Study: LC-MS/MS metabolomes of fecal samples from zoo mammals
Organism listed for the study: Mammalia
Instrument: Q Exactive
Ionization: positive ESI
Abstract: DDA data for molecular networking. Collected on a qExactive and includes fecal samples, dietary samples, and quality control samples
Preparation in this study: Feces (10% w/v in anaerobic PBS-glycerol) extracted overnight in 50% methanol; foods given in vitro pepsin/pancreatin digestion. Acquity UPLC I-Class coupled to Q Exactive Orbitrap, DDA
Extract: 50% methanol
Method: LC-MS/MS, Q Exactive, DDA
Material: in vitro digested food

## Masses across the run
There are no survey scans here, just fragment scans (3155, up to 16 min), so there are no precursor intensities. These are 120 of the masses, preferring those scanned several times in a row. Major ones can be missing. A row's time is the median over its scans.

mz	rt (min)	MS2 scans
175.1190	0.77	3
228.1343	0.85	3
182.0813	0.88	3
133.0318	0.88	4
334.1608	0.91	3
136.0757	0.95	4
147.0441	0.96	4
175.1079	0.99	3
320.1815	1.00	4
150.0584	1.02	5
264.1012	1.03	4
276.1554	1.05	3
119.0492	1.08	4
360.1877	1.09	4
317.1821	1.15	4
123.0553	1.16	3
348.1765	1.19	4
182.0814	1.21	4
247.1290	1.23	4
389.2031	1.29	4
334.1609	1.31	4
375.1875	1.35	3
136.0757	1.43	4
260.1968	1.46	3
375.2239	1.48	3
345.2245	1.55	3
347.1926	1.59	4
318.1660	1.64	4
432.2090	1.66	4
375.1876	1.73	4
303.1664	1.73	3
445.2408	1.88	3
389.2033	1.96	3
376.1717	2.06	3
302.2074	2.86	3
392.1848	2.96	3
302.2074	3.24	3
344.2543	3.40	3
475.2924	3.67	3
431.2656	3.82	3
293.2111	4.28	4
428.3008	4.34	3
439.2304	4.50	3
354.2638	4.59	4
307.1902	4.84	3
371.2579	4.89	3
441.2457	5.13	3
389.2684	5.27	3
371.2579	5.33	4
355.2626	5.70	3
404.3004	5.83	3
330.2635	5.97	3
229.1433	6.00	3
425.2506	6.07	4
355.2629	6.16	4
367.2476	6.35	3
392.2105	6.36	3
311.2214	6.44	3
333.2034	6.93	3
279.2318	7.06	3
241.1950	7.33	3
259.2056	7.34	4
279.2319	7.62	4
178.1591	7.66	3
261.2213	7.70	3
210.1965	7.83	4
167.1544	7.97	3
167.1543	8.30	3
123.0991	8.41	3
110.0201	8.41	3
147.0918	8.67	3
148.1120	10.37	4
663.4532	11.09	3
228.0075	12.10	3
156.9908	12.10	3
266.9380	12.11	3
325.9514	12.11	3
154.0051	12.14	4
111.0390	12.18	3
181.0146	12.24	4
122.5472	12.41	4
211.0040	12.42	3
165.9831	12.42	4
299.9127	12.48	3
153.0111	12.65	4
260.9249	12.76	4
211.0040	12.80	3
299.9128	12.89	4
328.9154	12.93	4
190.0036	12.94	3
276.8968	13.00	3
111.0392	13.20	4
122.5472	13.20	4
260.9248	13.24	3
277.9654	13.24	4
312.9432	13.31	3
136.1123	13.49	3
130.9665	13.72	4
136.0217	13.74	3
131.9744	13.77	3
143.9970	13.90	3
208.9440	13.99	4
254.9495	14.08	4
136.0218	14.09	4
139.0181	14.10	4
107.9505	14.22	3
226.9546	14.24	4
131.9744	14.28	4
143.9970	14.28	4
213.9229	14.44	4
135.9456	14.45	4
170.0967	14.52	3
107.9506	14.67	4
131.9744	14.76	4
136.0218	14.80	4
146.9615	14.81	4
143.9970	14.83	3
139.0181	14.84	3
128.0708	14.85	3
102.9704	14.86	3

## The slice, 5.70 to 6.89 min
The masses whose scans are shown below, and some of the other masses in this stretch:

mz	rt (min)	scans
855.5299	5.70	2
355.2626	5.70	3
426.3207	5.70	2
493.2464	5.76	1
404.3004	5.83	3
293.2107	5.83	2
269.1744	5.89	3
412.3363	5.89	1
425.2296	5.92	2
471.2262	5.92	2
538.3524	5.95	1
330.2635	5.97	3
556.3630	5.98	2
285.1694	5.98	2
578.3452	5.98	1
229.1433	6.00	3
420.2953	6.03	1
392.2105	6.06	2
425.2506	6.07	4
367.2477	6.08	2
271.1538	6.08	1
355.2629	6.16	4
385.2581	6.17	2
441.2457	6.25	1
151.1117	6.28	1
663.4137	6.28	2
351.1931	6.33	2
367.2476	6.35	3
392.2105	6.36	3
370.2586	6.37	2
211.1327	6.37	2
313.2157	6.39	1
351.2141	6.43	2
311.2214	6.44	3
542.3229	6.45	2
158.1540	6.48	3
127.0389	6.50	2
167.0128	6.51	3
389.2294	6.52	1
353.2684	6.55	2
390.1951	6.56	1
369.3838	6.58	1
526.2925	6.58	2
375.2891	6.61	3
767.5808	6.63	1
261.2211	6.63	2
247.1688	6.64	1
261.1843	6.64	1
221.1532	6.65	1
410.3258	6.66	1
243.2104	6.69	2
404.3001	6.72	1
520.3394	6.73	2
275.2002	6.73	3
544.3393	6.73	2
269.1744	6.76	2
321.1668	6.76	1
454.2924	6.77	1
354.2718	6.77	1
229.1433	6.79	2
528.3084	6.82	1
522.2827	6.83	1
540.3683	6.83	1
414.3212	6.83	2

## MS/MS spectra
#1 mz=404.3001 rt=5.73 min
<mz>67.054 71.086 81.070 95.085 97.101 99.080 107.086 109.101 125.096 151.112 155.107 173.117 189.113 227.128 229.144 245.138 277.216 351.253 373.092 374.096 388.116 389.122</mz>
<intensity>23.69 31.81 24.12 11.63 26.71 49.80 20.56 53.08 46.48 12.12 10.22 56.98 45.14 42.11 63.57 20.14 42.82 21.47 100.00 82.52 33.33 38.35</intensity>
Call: Tentative composition C21H42NO6+. (p = 0.80)

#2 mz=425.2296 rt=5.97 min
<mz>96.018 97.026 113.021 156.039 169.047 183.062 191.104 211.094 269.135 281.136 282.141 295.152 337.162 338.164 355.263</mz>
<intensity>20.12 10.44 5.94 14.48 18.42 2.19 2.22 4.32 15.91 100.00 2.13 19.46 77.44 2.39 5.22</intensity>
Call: Composition C21H38KO6+; not identified further. This ion alone may not settle the call.

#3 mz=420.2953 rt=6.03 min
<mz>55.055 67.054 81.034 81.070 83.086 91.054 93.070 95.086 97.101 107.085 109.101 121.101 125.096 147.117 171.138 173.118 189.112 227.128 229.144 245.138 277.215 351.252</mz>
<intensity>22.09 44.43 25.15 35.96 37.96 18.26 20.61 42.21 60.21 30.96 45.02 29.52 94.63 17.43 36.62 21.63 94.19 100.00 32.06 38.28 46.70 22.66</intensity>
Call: Likely formula C21H38O7 ([M+NH4]+, ion C21H42NO7+). (p = 0.87)

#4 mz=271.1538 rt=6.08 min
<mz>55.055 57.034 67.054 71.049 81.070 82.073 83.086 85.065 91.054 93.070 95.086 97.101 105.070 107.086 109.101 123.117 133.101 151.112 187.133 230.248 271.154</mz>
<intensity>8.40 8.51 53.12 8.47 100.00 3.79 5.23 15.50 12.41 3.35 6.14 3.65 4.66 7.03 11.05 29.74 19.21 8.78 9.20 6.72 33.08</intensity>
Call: Losses from the precursor: C6H10O5 to 109.101. Tentative composition C14H23O5+. (p = 0.74)

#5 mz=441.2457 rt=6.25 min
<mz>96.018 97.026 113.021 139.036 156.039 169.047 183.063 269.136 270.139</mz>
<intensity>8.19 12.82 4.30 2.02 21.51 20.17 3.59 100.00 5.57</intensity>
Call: Tentative formulas, best first: C21H38NaO8+, score 0.48.

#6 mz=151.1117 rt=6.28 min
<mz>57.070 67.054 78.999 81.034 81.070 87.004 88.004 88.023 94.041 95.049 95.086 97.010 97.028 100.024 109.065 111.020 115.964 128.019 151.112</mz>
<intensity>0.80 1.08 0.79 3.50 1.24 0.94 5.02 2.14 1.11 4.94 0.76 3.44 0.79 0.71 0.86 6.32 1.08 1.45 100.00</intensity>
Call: Losses from the precursor: C3H6 to 109.065, C4H8 to 95.049. Fragments: 95.049 C6H7O+, 81.034 C5H5O+. Composition C10H15O+; not identified further.

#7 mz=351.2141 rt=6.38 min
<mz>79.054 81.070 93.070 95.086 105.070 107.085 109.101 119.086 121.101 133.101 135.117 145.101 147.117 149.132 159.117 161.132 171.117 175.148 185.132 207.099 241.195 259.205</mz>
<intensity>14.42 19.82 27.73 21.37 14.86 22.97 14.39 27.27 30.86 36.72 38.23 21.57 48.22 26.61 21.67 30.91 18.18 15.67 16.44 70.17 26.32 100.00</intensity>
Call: Assigned ions: 259.205 C18H27O+, 147.117 C11H15+, 135.117 C10H15+, 133.101 C10H13+. Tentative composition C20H31O5+. (p = 0.80)

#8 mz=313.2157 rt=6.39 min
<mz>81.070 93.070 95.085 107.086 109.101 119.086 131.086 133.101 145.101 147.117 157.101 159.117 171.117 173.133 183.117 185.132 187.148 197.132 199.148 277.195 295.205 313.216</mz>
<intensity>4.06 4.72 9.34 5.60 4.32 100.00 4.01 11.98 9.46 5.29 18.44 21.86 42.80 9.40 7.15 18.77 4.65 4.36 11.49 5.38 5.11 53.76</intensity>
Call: Tentative composition C21H29O2+. (p = 0.81)

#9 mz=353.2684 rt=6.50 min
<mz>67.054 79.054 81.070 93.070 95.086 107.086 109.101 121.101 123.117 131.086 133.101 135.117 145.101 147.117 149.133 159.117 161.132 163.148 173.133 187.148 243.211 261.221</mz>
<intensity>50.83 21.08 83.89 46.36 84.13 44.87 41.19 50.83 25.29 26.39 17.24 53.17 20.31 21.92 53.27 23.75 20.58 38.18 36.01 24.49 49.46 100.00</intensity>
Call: Lipid MG 18:3 (C21H36O4, [M+H]+); chains and positions are not fixed. (p = 0.93)

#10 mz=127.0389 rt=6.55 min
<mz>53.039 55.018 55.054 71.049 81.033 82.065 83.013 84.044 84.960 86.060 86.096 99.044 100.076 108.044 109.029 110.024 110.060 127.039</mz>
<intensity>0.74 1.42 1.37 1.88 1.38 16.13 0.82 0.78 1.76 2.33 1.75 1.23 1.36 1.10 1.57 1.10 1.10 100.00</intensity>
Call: Low-mass fragments fit 109.029 C6H5O2+, 81.033 C5H5O+, 71.049 C4H7O+, 55.054 C4H7+, 55.018 C3H3O+.

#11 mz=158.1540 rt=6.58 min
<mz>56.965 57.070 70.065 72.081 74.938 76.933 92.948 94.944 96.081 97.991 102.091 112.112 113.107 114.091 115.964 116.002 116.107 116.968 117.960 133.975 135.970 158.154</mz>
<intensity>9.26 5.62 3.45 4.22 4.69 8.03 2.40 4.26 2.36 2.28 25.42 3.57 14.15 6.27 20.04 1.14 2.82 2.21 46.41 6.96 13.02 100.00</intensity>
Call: Losses from the precursor: C4H8 to 102.091. Tentative composition C9H20NO+. The call may need more than this one scan.

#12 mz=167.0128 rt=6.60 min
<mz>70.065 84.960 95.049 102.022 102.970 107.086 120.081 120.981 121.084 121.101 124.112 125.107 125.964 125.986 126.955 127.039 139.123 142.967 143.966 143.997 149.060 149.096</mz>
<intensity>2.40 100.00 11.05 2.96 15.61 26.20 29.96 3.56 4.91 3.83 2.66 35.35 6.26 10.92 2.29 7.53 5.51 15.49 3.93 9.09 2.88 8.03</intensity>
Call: Reads as inorganic or metal-containing ion. This scan alone may not settle the call. (p = 0.78)

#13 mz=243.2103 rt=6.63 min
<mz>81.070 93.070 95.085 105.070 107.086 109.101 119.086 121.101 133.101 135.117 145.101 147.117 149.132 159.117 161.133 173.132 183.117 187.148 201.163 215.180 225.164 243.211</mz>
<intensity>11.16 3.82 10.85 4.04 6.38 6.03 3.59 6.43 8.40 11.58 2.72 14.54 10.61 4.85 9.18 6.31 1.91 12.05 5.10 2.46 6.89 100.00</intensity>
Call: Composition C18H27+; not identified further. (p = 1.00)

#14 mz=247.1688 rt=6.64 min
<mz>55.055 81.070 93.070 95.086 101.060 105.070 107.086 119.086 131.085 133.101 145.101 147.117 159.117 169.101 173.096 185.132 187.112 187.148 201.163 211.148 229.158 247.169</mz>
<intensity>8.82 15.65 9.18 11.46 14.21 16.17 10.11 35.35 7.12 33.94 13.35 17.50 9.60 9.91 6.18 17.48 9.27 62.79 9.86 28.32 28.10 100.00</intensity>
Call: Assigned ions: 187.148 C14H19+, 119.086 C9H11+. Composition C16H23O2+; not identified further. (p = 1.00)

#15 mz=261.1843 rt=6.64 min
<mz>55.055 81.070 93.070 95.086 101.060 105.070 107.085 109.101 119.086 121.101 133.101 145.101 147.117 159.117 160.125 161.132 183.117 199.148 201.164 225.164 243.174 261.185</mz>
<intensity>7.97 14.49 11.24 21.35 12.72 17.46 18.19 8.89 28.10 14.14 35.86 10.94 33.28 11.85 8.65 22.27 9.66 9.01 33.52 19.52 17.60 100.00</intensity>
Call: Composition C17H25O2+; not identified further. (p = 1.00)

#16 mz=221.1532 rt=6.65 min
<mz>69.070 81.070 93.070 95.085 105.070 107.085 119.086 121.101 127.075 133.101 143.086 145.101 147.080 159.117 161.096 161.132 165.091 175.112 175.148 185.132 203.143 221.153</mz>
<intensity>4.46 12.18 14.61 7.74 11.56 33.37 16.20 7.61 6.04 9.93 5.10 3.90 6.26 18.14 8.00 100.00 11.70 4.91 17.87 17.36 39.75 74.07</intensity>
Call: Composition C14H21O2+; not identified further. (p = 1.00)

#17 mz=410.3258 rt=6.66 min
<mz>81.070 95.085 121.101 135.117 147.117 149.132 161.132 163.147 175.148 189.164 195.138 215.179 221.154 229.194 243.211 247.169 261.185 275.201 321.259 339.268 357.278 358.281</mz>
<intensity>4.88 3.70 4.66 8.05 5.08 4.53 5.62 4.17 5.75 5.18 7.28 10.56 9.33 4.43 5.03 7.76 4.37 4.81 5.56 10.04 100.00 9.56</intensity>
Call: [M+NH4]+ of C24H40O4: ChenoDeoxyCholic acid, CC(CCC(=O)O)C1CCC2C3C(O)CC4CC(O)CCC4(C)C3CCC12C, or an isomer much like it. (p = 0.92) Likely class: Steroids and steroid derivatives.

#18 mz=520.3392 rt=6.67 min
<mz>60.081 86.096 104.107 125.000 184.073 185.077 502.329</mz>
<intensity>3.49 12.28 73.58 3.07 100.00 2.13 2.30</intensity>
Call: [M+H]+ of LPC 18:2, C26H50NO7P (rule-based lipid annotation).

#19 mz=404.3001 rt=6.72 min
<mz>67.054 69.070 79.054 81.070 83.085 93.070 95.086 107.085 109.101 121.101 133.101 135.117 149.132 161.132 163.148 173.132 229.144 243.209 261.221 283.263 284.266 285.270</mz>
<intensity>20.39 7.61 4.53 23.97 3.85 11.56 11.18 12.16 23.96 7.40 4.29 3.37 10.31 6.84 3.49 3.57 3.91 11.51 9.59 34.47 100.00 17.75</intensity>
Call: Tentative composition C21H42NO6+. This ion alone may not settle the call. (p = 0.66)

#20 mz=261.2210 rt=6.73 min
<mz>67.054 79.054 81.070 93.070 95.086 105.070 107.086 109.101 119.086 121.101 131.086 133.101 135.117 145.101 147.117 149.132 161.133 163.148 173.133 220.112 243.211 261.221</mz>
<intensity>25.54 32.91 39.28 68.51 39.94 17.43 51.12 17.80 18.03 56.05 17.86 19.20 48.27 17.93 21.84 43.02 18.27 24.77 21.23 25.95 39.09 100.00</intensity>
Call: Composition C18H29O+; not identified further. (p = 1.00)

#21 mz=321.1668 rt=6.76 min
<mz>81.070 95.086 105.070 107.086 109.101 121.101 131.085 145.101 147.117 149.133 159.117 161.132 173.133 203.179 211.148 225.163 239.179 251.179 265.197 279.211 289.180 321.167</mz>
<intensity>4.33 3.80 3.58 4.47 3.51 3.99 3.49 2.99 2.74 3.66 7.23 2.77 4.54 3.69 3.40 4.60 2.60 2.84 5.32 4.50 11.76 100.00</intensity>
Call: Tentative composition C16H26NaO5+. The call may need more than this one scan. (p = 0.51)

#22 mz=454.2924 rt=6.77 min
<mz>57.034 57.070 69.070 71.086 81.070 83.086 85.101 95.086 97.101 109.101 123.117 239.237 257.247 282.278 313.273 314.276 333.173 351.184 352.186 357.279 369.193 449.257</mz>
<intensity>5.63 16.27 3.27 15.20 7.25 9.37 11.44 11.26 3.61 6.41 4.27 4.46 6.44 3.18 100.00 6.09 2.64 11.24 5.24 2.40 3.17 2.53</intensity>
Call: [M+H]+ of LPE 16:0, C21H44NO7P (rule-based lipid annotation).

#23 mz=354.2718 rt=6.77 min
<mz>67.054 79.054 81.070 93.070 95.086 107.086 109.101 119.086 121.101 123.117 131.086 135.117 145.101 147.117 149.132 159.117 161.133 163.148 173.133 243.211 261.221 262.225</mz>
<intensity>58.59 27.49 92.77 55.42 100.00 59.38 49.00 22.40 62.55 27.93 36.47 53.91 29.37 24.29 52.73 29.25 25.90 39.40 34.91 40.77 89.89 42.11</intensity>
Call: Low-mass fragments fit 121.101 C9H13+, 107.086 C8H11+, 95.086 C7H11+, 81.070 C6H9+, 67.054 C5H7+.

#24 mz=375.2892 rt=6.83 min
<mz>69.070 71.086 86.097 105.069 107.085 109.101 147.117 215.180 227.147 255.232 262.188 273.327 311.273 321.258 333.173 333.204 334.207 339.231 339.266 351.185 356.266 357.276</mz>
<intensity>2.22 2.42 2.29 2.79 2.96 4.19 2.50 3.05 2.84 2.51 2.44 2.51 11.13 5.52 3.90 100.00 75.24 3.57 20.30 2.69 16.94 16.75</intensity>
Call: Losses from the precursor: CH2O2 + H2O to 311.273. Fragment formulas: 321.258 C24H33+, 311.273 C23H35+, 109.101 C8H13+. Likely formula C24H38O3 ([M+H]+, ion C24H39O3+). Much of the strong signal is not assigned to this ion.

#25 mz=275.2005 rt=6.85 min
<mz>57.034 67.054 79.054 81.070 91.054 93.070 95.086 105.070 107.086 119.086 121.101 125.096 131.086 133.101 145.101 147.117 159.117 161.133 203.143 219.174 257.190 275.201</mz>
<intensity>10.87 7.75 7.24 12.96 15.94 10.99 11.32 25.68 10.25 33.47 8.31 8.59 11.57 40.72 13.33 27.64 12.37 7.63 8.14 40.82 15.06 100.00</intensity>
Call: Composition C18H27O2+; not identified further. (p = 1.00) Likely class: Fatty Acyls. Possibly formed in the source.

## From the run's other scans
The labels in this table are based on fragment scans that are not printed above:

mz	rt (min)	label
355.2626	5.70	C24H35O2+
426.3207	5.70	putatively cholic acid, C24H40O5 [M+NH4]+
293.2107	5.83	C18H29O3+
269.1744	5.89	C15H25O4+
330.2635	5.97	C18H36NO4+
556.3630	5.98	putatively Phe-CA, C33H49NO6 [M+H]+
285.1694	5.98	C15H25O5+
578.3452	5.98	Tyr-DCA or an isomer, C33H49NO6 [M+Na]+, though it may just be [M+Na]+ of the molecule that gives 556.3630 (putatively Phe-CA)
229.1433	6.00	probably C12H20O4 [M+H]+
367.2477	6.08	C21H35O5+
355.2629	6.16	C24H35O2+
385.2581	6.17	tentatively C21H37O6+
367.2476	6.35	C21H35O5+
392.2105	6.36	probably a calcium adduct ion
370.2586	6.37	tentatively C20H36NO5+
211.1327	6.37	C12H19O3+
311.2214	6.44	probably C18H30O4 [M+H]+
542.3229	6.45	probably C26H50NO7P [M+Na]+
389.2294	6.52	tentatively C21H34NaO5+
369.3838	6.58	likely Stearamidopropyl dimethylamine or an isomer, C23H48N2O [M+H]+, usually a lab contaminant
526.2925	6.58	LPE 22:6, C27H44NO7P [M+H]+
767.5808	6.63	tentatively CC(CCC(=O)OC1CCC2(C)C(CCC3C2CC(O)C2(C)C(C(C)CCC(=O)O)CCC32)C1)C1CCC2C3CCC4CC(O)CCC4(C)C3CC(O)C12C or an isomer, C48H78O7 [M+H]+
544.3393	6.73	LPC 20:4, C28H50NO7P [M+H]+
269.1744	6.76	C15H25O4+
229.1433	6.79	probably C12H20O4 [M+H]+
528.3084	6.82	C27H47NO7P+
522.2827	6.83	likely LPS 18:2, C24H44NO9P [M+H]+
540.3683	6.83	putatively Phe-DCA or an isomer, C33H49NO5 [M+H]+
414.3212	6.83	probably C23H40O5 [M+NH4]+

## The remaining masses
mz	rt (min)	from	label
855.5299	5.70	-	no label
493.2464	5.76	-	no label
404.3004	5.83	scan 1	tentatively C21H42NO6+
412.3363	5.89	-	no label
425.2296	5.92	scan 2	probably C21H38KO6+
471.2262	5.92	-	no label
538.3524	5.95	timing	probably [M+H-H2O]+ of the molecule that gives 556.3630 (putatively Phe-CA)
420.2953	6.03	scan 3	probably C21H38O7 [M+NH4]+
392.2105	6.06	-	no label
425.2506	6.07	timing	probably [M+Na]+ of the molecule that gives 420.2953 (C21H38O7)
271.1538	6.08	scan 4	tentatively C14H23O5+
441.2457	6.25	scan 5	no label
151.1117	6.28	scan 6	probably C10H15O+
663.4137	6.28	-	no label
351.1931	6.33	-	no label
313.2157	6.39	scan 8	tentatively C21H29O2+
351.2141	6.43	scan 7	tentatively C20H31O5+
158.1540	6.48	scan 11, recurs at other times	tentatively C9H20NO+ (perhaps background, or a peak's tail)
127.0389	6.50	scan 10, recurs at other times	no label (perhaps background, or a peak's tail)
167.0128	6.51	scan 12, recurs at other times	probably an inorganic or metal-containing ion (perhaps background, or a peak's tail)
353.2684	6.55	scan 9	MG 18:3, C21H36O4 [M+H]+
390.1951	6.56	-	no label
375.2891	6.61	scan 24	probably C24H38O3 [M+H]+ (the spectrum may be mixed)
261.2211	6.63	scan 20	C18H29O+
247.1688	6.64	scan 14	C16H23O2+
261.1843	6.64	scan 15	C17H25O2+
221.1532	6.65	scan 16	C14H21O2+
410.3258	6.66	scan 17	ChenoDeoxyCholic acid or an isomer, C24H40O4 [M+NH4]+
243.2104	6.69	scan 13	C18H27+
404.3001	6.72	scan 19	tentatively C21H42NO6+
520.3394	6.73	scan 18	LPC 18:2, C26H50NO7P [M+H]+
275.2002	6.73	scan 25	C18H27O2+
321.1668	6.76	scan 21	tentatively C16H26NaO5+
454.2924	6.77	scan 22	LPE 16:0, C21H44NO7P [M+H]+
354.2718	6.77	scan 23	no label

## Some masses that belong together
- At 5.98 min, 2 masses probably come from one molecule, putatively Phe-CA (C33H49NO6): 556.3630 [M+H]+ and 538.3524 [M+H-H2O]+.
- At 6.03 min, 2 masses probably come from one molecule, C21H38O7: 420.2953 [M+NH4]+ and 425.2506 [M+Na]+.